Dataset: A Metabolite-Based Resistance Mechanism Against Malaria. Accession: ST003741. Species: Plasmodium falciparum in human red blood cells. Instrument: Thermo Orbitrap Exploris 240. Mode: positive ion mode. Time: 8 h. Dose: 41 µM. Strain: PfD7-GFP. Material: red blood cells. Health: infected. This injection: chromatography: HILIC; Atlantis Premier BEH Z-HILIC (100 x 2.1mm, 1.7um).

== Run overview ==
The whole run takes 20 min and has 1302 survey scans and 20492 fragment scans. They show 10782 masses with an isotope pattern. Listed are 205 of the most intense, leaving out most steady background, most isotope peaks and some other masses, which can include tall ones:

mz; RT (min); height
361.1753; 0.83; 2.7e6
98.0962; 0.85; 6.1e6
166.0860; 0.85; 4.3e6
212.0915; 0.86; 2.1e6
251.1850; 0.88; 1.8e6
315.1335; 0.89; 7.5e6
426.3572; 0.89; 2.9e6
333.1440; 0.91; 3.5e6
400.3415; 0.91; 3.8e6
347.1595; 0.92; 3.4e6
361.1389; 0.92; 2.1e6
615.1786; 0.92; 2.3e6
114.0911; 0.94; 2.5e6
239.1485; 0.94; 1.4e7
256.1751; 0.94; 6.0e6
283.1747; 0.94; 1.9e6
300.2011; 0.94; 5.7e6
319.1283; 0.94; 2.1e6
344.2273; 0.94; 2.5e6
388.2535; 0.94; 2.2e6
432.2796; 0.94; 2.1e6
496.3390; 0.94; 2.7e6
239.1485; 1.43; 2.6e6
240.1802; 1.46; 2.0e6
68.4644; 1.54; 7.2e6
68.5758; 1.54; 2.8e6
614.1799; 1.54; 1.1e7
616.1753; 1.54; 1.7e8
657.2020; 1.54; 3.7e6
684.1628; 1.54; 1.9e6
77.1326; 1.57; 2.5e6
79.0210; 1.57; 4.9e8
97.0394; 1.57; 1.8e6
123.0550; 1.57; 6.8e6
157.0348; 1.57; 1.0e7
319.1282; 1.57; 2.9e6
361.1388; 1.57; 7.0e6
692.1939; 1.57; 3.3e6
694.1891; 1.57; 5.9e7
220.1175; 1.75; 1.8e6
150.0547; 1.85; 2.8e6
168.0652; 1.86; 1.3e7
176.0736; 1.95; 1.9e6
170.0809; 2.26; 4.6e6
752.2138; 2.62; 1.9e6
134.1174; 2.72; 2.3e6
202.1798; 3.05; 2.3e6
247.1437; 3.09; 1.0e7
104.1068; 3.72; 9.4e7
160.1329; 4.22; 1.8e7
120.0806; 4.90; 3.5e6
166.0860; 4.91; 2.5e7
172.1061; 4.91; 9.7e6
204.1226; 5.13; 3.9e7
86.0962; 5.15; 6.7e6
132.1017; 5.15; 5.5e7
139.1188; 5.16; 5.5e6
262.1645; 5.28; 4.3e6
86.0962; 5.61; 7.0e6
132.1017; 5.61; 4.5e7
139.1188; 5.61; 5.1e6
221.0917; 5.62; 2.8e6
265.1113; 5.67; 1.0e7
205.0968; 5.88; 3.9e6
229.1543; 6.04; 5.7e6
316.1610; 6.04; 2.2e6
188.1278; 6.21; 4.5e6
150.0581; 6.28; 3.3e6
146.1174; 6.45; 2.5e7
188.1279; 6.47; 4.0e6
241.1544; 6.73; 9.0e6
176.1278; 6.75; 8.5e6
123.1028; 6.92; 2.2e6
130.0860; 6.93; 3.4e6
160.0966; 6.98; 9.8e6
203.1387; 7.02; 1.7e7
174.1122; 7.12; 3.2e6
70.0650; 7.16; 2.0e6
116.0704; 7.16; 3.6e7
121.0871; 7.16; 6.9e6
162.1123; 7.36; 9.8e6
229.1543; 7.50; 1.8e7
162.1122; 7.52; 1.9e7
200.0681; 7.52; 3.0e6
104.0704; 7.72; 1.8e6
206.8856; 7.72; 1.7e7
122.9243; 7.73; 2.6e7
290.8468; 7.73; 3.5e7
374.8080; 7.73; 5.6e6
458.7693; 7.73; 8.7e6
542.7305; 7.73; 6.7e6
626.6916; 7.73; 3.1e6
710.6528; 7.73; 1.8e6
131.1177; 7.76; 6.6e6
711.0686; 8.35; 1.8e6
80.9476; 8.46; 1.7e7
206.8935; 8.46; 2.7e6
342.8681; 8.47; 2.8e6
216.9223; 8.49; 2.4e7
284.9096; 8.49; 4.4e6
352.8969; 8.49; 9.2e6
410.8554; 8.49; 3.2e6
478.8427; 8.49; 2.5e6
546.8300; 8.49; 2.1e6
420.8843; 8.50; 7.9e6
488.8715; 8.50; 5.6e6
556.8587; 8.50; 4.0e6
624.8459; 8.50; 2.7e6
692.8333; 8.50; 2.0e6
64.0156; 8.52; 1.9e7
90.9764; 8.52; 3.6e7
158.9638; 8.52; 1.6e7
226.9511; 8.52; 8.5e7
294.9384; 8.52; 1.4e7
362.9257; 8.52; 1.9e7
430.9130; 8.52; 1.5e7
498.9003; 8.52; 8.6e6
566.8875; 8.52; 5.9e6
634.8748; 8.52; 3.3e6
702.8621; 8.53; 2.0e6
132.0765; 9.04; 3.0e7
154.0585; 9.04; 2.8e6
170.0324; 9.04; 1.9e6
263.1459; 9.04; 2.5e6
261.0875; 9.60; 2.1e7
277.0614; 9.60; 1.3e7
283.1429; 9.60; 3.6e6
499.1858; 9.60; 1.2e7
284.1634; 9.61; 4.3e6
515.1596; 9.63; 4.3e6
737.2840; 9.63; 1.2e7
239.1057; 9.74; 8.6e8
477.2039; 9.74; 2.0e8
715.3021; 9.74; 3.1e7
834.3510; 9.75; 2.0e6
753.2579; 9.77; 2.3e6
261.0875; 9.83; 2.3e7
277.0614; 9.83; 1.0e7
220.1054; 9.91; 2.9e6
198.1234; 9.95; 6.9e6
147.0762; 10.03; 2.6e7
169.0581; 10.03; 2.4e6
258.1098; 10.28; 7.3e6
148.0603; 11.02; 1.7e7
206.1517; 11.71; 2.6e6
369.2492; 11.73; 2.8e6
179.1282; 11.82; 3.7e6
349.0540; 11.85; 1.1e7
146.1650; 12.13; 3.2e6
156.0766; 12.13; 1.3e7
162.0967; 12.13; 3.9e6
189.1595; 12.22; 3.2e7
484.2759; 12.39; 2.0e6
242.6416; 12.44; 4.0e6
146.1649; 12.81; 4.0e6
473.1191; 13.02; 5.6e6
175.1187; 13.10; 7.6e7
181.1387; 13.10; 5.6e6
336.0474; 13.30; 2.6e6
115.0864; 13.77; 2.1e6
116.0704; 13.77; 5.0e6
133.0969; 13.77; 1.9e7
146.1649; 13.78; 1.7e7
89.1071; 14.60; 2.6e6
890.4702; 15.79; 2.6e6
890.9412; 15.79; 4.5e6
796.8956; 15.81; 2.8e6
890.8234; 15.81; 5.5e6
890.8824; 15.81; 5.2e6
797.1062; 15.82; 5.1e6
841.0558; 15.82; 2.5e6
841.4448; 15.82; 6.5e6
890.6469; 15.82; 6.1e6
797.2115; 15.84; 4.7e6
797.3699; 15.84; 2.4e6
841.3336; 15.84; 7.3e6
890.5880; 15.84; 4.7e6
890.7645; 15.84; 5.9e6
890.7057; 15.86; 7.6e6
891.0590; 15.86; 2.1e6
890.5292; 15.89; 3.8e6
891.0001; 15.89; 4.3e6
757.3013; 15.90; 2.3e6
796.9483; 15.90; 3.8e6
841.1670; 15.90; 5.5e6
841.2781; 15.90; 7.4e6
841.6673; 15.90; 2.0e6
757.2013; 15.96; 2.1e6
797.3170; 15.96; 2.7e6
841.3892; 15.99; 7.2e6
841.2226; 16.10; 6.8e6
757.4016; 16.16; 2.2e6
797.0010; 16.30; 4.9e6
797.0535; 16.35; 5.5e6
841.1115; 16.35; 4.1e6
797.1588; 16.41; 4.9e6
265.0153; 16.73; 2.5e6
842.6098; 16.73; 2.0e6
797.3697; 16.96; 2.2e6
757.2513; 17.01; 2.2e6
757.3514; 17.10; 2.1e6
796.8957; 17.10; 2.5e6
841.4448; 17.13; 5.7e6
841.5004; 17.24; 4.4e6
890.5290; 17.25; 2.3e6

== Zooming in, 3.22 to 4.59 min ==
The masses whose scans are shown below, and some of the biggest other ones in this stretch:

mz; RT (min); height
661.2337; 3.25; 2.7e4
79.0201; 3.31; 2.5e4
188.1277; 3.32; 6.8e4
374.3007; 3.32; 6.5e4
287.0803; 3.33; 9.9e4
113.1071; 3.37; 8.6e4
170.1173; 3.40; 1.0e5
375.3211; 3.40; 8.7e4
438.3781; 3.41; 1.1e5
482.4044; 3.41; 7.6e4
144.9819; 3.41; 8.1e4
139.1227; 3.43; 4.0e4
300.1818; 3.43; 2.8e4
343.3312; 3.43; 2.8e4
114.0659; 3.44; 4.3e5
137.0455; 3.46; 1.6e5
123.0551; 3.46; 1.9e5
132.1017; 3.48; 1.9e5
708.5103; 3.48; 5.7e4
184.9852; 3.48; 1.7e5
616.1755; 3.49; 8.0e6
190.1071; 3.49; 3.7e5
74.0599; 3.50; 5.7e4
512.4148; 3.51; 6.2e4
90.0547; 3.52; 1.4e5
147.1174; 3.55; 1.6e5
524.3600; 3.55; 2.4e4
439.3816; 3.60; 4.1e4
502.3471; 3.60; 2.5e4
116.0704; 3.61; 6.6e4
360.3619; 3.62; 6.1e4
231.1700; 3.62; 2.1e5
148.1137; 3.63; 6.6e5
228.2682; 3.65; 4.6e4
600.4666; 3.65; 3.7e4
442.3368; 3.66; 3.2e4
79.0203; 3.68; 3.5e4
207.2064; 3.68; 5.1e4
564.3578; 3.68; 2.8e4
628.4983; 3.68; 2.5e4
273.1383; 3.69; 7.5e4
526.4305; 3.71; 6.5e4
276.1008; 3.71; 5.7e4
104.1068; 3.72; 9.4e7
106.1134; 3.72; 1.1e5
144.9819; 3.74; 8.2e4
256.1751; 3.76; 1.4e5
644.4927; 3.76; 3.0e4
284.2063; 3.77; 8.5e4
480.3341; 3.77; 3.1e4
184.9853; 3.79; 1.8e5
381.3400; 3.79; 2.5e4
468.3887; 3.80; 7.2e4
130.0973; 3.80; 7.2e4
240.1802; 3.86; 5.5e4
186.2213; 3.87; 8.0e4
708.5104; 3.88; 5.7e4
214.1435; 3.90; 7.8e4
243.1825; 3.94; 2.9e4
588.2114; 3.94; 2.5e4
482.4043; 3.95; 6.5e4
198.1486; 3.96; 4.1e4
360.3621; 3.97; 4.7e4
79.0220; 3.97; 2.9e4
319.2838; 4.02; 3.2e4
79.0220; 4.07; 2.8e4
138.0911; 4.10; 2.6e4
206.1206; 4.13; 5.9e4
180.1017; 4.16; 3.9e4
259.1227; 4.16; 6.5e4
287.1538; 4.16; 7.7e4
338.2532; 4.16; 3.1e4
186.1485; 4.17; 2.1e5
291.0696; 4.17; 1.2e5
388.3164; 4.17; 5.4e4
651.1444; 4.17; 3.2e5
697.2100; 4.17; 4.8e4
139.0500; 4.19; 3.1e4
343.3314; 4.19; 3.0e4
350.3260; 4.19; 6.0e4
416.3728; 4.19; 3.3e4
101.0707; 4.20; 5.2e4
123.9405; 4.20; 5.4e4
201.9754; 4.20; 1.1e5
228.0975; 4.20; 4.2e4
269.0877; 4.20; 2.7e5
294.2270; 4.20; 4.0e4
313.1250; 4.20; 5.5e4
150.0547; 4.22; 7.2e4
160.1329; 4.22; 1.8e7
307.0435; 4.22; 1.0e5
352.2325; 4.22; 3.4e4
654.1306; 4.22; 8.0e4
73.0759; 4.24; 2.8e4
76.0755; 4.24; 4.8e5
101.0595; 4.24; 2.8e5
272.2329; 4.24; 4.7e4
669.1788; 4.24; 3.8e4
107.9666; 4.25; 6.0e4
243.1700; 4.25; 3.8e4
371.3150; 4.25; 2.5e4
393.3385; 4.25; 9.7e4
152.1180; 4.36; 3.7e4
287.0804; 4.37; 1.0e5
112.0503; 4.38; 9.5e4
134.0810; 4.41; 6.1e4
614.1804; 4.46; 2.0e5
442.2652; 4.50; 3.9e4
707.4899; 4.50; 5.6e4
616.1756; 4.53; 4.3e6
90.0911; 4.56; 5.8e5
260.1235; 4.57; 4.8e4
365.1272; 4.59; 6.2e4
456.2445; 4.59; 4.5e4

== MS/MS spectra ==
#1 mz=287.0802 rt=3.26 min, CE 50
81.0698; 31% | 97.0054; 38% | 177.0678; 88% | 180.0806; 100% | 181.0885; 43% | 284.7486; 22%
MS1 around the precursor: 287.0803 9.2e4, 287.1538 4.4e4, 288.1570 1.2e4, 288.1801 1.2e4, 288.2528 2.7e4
Tentative composition C9H21O6P2+. Some main peaks are unassigned, so the spectrum may be mixed.

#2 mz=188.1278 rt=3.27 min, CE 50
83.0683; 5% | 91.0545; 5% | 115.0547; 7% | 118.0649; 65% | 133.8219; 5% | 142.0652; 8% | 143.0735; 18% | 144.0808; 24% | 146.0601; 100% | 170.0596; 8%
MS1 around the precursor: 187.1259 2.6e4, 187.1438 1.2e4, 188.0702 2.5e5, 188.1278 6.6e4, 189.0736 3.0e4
Tentative composition C9H18NO3+. This scan alone may not settle the call. Some main peaks are unassigned, so the spectrum may be mixed. The spectrum may be mixed.

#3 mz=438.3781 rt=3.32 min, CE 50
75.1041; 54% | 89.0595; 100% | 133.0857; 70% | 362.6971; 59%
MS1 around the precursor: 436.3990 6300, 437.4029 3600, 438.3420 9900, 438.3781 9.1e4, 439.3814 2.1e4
Tentative composition C23H52NO6+. This scan alone may not settle the call. Confidence 0.69.

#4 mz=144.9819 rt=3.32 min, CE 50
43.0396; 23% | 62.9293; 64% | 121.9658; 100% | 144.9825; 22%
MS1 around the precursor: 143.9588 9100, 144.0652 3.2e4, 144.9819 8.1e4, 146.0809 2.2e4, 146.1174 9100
Reads as inorganic or metal-containing ion. This scan alone may not settle the call. Confidence 0.78.

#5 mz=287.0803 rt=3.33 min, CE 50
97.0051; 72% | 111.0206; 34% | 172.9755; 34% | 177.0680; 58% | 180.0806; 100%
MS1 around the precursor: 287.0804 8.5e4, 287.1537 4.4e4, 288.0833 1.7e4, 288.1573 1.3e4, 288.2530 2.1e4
Tentative composition C9H21O6P2+. Confidence 0.82.
Peak formulas, by exact mass:
177.0680: C7H14O3P+
172.9755: C2H7O5P2+
111.0206: C2H8O3P+
97.0051: CH6O3P+

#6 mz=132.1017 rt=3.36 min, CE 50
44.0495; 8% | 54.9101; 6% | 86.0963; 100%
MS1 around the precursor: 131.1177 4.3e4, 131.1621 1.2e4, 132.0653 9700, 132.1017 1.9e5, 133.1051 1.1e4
Likely formula C6H13NO2 ([M+H]+, ion C6H14NO2+). Confidence 0.86. Likely class: Carboxylic acids and derivatives.
Peak formulas, by exact mass:
86.0963: C5H12N+
44.0495: C2H6N+
Possible structures for C6H13NO2 [M+H]+ (probability):
0.22 Isoleucine, CCC(C)C(N)C(=O)O
0.04 Leucine, CC(C)CC(N)C(=O)O
0.74 none of these

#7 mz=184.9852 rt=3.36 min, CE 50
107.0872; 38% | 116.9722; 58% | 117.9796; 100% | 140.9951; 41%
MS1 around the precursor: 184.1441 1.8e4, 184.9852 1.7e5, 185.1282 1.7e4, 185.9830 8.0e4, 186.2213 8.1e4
Reads as inorganic or metal-containing ion. This scan alone may not settle the call. Confidence 0.78.

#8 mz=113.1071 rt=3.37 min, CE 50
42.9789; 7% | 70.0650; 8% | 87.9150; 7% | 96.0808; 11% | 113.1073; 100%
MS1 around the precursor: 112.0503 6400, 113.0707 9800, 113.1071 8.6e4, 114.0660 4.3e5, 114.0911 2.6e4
Likely formula C6H12N2 ([M+H]+, ion C6H13N2+). Confidence 0.70.
Peak formulas, by exact mass:
113.1073: precursor
96.0808: C6H10N+
70.0650: C4H8N+

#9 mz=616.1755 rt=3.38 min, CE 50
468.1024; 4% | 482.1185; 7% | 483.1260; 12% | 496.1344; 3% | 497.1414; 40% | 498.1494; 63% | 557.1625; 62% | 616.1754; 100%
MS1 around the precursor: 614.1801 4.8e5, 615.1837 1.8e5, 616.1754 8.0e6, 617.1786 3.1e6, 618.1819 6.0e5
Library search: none. Tentative formulas, best first: C24H36NNaO14P+ 0.35.

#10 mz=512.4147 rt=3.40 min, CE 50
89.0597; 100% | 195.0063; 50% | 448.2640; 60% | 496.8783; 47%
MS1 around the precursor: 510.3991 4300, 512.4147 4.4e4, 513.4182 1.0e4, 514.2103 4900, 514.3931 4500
Tentative composition C26H58NO8+.

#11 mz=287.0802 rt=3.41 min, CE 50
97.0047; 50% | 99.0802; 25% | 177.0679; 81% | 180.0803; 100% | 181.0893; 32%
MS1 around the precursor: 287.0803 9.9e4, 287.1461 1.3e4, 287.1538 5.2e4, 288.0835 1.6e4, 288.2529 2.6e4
Tentative composition C9H21O6P2+. This scan alone may not settle the call. Confidence 0.81.
Peak formulas, by exact mass:
177.0679: C7H14O3P+
99.0802: C6H11O+
97.0047: CH6O3P+

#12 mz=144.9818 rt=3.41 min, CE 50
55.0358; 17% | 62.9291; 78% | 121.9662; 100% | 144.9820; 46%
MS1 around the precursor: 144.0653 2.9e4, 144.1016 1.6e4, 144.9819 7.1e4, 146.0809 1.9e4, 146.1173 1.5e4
Reads as inorganic or metal-containing ion. This scan alone may not settle the call. Confidence 0.78.

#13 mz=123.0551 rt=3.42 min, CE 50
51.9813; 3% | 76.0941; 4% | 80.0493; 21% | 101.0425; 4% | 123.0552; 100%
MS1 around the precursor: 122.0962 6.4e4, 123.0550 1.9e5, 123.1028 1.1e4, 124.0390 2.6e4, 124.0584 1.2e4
Likely formula C6H6N2O ([M+H]+, ion C6H7N2O+). Confidence 0.83.
Peak formulas, by exact mass:
123.0552: precursor
80.0493: C5H6N+
Possible structures for C6H6N2O [M+H]+ (probability):
0.43 Nicotinamide, NC(=O)c1cccnc1
0.09 Isonicotinamide, NC(=O)c1ccncc1
0.05 4H-pyrrolo[1,2-e][1,2,5]oxadiazine, C1=NOc2cccn2C1
0.43 none of these

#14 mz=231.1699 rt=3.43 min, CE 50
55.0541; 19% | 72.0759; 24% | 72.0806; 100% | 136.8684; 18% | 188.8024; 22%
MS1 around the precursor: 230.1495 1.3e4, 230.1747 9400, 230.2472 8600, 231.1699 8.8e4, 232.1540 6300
Likely formula C11H22N2O3 ([M+H]+, ion C11H23N2O3+). Confidence 0.89.
Peak formulas, by exact mass:
72.0806: C4H10N+
55.0541: C4H7+
Possible structures for C11H22N2O3 [M+H]+ (probability):
0.29 ValylIsoleucine, CCC(C)C(NC(=O)C(N)C(C)C)C(=O)O
0.12 Valylleucine, CC(C)CC(NC(=O)C(N)C(C)C)C(=O)O
0.59 none of these

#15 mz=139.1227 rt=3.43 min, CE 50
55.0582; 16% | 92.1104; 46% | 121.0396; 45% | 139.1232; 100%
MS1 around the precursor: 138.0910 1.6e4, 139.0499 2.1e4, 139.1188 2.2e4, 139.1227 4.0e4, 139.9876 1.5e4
Ion formula C8H15N2+; adduct and structure open. This scan alone may not settle the call. Some main peaks are unassigned, so the spectrum may be mixed. The spectrum may be mixed.

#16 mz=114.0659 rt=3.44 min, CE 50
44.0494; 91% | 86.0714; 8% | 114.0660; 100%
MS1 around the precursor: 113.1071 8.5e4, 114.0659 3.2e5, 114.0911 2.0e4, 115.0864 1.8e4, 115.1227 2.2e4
Likely Creatinine, CN1CC(=O)NC1=N (C4H7N3O, [M+H]+). Confidence 0.85.
Peak formulas, by exact mass:
114.0660: precursor
86.0714: C3H8N3+
44.0494: C2H6N+
Possible structures for C4H7N3O [M+H]+ (probability):
0.85 Creatinine, CN1CC(=O)NC1=N
0.15 none of these

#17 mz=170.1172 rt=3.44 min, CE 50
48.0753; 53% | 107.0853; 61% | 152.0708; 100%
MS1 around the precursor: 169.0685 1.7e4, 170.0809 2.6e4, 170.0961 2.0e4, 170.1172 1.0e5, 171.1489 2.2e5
Tentative composition C9H16NO2+. Some main peaks are unassigned, so the spectrum may be mixed.

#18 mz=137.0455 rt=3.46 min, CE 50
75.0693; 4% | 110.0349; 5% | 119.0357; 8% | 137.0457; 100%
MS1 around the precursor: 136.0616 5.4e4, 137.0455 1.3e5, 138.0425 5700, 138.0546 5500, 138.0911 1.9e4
Tentatively Allopurinol, Oc1ncnc2n[nH]cc12 or a related isomer (C5H4N4O, [M+H]+). Confidence 0.53.
Peak formulas, by exact mass:
137.0457: precursor
119.0357: C5H3N4+
110.0349: C4H4N3O+
Possible structures for C5H4N4O [M+H]+ (probability):
0.49 Allopurinol, Oc1ncnc2n[nH]cc12
0.08 Hypoxanthine, Oc1ncnc2nc[nH]c12
0.06 9-hydroxypurine, On1cnc2cncnc21
0.37 none of these

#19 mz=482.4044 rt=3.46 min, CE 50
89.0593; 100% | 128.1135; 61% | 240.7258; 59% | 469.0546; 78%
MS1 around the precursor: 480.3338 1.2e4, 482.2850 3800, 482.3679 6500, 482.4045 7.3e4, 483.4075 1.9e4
Ion formula C25H56NO7+; adduct and structure open. This scan alone may not settle the call. Some main peaks are unassigned, so the spectrum may be mixed.

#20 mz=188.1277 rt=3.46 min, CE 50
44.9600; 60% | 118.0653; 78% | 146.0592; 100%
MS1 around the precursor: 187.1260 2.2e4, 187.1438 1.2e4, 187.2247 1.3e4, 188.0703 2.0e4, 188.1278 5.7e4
Tentative composition C9H18NO3+. This scan alone may not settle the call. Some main peaks are unassigned, so the spectrum may be mixed.

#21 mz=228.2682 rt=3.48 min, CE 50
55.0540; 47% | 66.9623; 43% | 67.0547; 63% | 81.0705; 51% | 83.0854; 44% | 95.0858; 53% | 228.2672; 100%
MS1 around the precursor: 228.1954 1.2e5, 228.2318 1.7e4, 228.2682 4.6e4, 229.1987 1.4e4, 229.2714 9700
Tentative composition C15H34N+. The spectrum may be mixed.

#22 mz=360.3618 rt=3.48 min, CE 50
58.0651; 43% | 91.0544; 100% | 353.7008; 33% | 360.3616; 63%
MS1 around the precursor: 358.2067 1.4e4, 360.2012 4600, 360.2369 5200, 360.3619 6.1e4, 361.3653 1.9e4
Tentatively Cetalkonium, CCCCCCCCCCCCCCCC[N+](C)(C)Cc1ccccc1 or a related isomer (C25H46N, [M]+). Confidence 0.63. Likely class: Benzene and substituted derivatives.
Peak formulas, by exact mass:
360.3616: precursor
91.0544: C7H7+
58.0651: C3H8N+

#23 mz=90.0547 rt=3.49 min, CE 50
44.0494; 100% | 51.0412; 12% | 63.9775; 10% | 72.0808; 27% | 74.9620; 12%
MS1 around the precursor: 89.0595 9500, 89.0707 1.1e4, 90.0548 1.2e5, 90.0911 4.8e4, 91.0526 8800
Likely formula C3H7NO2 ([M+H]+, ion C3H8NO2+). Confidence 0.83.
Peak formulas, by exact mass:
44.0494: C2H6N+
Possible structures for C3H7NO2 [M+H]+ (probability):
0.34 Sarcosine, CNCC(=O)O
0.04 beta-Alanine, NCCC(=O)O
0.62 none of these

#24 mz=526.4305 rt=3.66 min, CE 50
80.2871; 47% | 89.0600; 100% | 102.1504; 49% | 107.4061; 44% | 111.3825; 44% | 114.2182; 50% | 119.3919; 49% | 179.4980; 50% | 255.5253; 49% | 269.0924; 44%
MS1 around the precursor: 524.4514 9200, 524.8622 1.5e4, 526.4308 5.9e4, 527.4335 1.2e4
Tentative composition C27H60NO8+. This scan alone may not settle the call. Some main peaks are unassigned, so the spectrum may be mixed.

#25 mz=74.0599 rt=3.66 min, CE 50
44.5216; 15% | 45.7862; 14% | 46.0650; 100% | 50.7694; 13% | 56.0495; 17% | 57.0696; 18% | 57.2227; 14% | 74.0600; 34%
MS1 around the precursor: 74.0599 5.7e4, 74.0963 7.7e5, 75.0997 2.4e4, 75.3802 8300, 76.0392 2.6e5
Likely formula C3H7NO ([M+H]+, ion C3H8NO+). Confidence 0.98. The spectrum may be mixed.
Peak formulas, by exact mass:
74.0600: precursor
56.0495: C3H6N+
46.0650: C2H8N+
Possible structures for C3H7NO [M+H]+ (probability):
0.49 Dimethylformamide, CN(C)C=O
0.11 N-Methylacetamide, CNC(C)=O
0.40 none of these

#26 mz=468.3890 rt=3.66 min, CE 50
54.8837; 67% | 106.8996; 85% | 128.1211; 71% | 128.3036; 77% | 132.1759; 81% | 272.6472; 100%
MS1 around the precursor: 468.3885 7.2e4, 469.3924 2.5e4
Tentative composition C24H54NO7+. This scan alone may not settle the call. Some main peaks are unassigned, so the spectrum may be mixed.

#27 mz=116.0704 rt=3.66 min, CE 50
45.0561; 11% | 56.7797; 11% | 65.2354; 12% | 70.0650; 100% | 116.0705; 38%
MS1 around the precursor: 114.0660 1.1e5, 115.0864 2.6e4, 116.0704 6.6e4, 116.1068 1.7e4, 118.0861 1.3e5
Likely formula C5H9NO2 ([M+H]+, ion C5H10NO2+). This scan alone may not settle the call. Confidence 0.80.
Peak formulas, by exact mass:
116.0705: precursor
70.0650: C4H8N+
Possible structures for C5H9NO2 [M+H]+ (probability):
0.33 Proline, O=C(O)C1CCCN1
0.67 none of these

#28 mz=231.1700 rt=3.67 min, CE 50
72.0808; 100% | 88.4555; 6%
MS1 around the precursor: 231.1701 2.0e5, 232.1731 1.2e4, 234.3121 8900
Likely formula C11H22N2O3 ([M+H]+, ion C11H23N2O3+). Confidence 0.93. Likely class: Carboxylic acids and derivatives. This scan alone may not settle the call.
Peak formulas, by exact mass:
72.0808: C4H10N+
Possible structures for C11H22N2O3 [M+H]+ (probability):
0.07 Valylleucine, CC(C)CC(NC(=O)C(N)C(C)C)C(=O)O
0.04 ValylIsoleucine, CCC(C)C(NC(=O)C(N)C(C)C)C(=O)O
0.89 none of these

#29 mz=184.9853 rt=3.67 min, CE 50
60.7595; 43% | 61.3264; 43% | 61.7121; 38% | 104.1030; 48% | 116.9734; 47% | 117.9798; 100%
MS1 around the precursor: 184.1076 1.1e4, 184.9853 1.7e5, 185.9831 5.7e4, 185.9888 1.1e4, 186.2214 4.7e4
Reads as inorganic or metal-containing ion. This scan alone may not settle the call. Confidence 0.78.

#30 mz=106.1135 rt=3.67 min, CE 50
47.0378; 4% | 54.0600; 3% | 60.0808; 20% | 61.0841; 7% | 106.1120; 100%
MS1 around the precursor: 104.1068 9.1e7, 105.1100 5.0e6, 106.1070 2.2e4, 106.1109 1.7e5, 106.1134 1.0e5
Tentative composition C5H14NO+. What was isolated is the M+2 isotope of that ion. Confidence 0.67.

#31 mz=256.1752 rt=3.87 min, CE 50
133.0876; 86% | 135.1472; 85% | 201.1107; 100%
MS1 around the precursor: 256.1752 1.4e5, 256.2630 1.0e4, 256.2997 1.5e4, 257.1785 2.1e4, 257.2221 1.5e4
Ion formula C10H26NO6+; adduct and structure open. This ion alone may not settle the call.

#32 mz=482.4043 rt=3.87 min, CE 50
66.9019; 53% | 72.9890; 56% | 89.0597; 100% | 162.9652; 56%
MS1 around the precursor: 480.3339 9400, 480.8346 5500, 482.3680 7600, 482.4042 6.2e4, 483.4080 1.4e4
Ion formula C25H56NO7+; adduct and structure open. This scan alone may not settle the call. Some main peaks are unassigned, so the spectrum may be mixed.

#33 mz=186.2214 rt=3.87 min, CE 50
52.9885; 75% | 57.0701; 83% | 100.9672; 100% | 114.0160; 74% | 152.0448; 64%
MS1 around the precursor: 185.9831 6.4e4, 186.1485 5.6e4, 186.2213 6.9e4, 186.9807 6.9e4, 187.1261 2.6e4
Ion formula C12H28N+; adduct and structure open. Some main peaks are unassigned, so the spectrum may be mixed. The spectrum may be mixed.

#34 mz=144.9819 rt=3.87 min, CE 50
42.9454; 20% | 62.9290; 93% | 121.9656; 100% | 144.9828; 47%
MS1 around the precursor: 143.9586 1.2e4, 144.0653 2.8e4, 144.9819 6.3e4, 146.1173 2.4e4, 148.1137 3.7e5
Reads as inorganic or metal-containing ion. This scan alone may not settle the call. Confidence 0.78.

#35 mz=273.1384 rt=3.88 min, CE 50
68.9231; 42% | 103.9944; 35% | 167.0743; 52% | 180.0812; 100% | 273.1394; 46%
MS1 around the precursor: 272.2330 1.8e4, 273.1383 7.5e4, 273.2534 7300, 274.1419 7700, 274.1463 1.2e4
Ion formula C19H17N2+; adduct and structure open. This scan alone may not settle the call.

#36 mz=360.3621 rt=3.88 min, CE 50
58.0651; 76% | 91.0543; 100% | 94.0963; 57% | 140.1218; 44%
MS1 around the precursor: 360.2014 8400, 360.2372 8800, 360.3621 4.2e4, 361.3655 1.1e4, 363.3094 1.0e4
Tentatively Cetalkonium, CCCCCCCCCCCCCCCC[N+](C)(C)Cc1ccccc1 or a related isomer (C25H46N, [M]+). Confidence 0.51.
Peak formulas, by exact mass:
91.0543: C7H7+
58.0651: C3H8N+

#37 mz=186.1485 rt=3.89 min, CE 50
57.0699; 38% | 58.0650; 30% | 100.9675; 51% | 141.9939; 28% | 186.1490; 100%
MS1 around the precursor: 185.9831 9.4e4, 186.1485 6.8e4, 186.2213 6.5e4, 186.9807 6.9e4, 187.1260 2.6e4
Tentative composition C10H20NO2+. The spectrum may be mixed.

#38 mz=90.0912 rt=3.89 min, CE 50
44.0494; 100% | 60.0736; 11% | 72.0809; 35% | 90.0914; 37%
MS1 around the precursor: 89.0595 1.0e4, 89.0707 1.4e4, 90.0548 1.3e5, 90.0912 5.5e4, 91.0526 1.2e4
Likely formula C4H11NO ([M+H]+, ion C4H12NO+). Confidence 0.89. The spectrum may be mixed.
Peak formulas, by exact mass:
90.0914: precursor
72.0809: C4H10N+
44.0494: C2H6N+
Possible structures for C4H11NO [M+H]+ (probability):
0.41 Dimethylethanolamine, CN(C)CCO
0.09 2-(ethylamino)ethanol, CCNCCO
0.50 none of these

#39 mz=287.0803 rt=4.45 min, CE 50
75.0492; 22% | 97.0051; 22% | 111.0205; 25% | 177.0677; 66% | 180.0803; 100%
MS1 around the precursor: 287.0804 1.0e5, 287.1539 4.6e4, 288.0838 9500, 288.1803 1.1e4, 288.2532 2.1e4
Tentative composition C9H21O6P2+. This scan alone may not settle the call. Some main peaks are unassigned, so the spectrum may be mixed.

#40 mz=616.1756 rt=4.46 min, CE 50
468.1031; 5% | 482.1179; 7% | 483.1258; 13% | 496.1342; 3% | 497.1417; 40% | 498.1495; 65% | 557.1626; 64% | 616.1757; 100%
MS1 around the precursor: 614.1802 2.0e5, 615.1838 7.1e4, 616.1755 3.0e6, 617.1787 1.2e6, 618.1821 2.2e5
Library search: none. Tentative formulas, best first: C28H30N3O13+ 0.09.

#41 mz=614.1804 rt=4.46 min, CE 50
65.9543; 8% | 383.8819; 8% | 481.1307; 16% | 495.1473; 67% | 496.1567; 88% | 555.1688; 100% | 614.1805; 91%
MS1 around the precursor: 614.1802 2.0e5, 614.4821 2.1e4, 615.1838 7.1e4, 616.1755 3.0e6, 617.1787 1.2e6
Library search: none. Formula: undetermined.

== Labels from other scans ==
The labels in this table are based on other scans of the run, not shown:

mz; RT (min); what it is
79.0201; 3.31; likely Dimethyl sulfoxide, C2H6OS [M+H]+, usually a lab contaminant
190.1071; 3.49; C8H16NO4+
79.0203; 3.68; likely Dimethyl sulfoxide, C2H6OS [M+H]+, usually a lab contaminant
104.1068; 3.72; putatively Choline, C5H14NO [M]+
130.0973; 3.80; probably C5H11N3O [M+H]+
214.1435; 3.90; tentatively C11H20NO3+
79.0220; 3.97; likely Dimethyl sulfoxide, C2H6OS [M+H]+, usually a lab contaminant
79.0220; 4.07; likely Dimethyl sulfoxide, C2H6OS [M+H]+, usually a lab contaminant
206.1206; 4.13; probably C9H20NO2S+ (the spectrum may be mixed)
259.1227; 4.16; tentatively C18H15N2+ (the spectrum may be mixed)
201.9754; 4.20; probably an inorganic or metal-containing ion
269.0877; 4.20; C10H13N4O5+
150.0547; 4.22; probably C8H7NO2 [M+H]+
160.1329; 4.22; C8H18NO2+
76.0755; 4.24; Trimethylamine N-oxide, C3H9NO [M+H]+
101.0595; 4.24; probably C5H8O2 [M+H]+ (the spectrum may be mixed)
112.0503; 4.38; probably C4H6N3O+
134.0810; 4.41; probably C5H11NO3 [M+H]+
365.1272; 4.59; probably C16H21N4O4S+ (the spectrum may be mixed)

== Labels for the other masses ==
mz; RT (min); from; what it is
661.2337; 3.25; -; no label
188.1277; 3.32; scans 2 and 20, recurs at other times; tentatively C9H18NO3+ (the spectrum may be mixed) (perhaps background, or a peak's tail)
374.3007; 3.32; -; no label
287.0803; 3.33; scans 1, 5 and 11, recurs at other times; tentatively C9H21O6P2+ (the spectrum may be mixed) (perhaps background, or a peak's tail)
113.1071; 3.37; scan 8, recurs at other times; probably C6H12N2 [M+H]+ (perhaps background, or a peak's tail)
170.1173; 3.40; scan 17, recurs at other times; tentatively C9H16NO2+ (the spectrum may be mixed) (perhaps background, or a peak's tail)
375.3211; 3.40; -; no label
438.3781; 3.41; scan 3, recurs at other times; tentatively C23H52NO6+ (perhaps background, or a peak's tail)
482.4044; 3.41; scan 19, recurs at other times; probably C25H56NO7+ (the spectrum may be mixed) (perhaps background, or a peak's tail)
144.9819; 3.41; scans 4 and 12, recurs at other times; probably an inorganic or metal-containing ion (perhaps background, or a peak's tail)
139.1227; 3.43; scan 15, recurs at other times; probably C8H15N2+ (the spectrum may be mixed) (perhaps background, or a peak's tail)
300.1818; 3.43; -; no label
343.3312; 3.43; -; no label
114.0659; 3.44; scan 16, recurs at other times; likely Creatinine, C4H7N3O [M+H]+ (perhaps background, or a peak's tail)
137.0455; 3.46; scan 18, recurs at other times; tentatively Allopurinol or an isomer, C5H4N4O [M+H]+ (perhaps background, or a peak's tail)
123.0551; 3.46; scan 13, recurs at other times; probably C6H6N2O [M+H]+ (perhaps background, or a peak's tail)
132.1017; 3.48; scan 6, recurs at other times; probably C6H13NO2 [M+H]+ (perhaps background, or a peak's tail)
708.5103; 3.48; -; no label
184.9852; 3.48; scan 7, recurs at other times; probably an inorganic or metal-containing ion (perhaps background, or a peak's tail)
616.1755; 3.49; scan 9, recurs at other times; no label (perhaps background, or a peak's tail)
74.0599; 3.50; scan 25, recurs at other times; probably C3H7NO [M+H]+ (the spectrum may be mixed) (perhaps background, or a peak's tail)
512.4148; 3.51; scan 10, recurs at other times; tentatively C26H58NO8+ (perhaps background, or a peak's tail)
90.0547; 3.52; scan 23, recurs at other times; probably C3H7NO2 [M+H]+ (perhaps background, or a peak's tail)
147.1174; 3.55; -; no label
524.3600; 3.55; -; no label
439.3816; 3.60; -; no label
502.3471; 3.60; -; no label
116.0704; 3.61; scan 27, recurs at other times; probably C5H9NO2 [M+H]+ (perhaps background, or a peak's tail)
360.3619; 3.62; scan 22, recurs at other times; tentatively Cetalkonium or an isomer, C25H46N [M]+, usually a lab contaminant (perhaps background, or a peak's tail)
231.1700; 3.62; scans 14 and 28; probably C11H22N2O3 [M+H]+
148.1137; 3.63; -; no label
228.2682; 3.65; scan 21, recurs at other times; tentatively C15H34N+ (the spectrum may be mixed) (perhaps background, or a peak's tail)
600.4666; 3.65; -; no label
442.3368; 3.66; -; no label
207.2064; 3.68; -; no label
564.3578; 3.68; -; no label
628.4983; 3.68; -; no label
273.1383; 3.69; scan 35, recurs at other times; probably C19H17N2+ (perhaps background, or a peak's tail)
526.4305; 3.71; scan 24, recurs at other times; tentatively C27H60NO8+ (the spectrum may be mixed) (perhaps background, or a peak's tail)
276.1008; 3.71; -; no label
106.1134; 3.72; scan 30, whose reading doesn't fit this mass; no label
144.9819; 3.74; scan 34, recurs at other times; probably an inorganic or metal-containing ion (perhaps background, or a peak's tail)
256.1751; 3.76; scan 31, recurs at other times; probably C10H26NO6+ (perhaps background, or a peak's tail)
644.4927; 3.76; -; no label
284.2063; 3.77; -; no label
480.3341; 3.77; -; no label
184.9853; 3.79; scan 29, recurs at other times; probably an inorganic or metal-containing ion (perhaps background, or a peak's tail)
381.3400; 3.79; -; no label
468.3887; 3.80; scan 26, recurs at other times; tentatively C24H54NO7+ (the spectrum may be mixed) (perhaps background, or a peak's tail)
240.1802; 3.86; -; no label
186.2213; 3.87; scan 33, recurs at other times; probably C12H28N+ (the spectrum may be mixed) (perhaps background, or a peak's tail)
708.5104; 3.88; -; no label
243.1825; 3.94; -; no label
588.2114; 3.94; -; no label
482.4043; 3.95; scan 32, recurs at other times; probably C25H56NO7+ (the spectrum may be mixed) (perhaps background, or a peak's tail)
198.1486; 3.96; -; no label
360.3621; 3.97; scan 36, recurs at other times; tentatively Cetalkonium or an isomer, C25H46N [M]+, usually a lab contaminant (perhaps background, or a peak's tail)
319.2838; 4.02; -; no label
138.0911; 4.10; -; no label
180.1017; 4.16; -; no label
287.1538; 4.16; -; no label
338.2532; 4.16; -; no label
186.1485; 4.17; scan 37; tentatively C10H20NO2+ (the spectrum may be mixed)
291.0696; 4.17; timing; probably [M+Na]+ of the molecule that gives 269.0877 (C10H12N4O5)
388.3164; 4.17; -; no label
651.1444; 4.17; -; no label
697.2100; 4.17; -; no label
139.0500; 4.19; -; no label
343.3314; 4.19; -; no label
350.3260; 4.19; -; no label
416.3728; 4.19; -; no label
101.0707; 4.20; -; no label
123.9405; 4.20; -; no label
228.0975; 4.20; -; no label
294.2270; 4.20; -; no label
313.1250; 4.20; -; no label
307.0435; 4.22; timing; probably [M+K]+ of the molecule that gives 269.0877 (C10H12N4O5)
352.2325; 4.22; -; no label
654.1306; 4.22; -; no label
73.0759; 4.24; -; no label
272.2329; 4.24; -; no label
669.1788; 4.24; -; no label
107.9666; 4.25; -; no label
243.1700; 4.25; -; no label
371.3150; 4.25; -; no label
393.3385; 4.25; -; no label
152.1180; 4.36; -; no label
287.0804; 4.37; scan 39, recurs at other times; tentatively C9H21O6P2+ (the spectrum may be mixed) (perhaps background, or a peak's tail)
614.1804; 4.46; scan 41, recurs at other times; no label (perhaps background, or a peak's tail)
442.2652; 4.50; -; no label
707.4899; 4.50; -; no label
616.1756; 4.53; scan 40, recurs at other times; no label (perhaps background, or a peak's tail)
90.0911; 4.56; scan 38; probably C4H11NO [M+H]+ (the spectrum may be mixed)
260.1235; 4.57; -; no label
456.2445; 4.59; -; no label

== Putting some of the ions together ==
- At 4.20 min, 3 masses probably come from one molecule, C10H12N4O5: 269.0877 [M+H]+, 291.0696 [M+Na]+ and 307.0435 [M+K]+.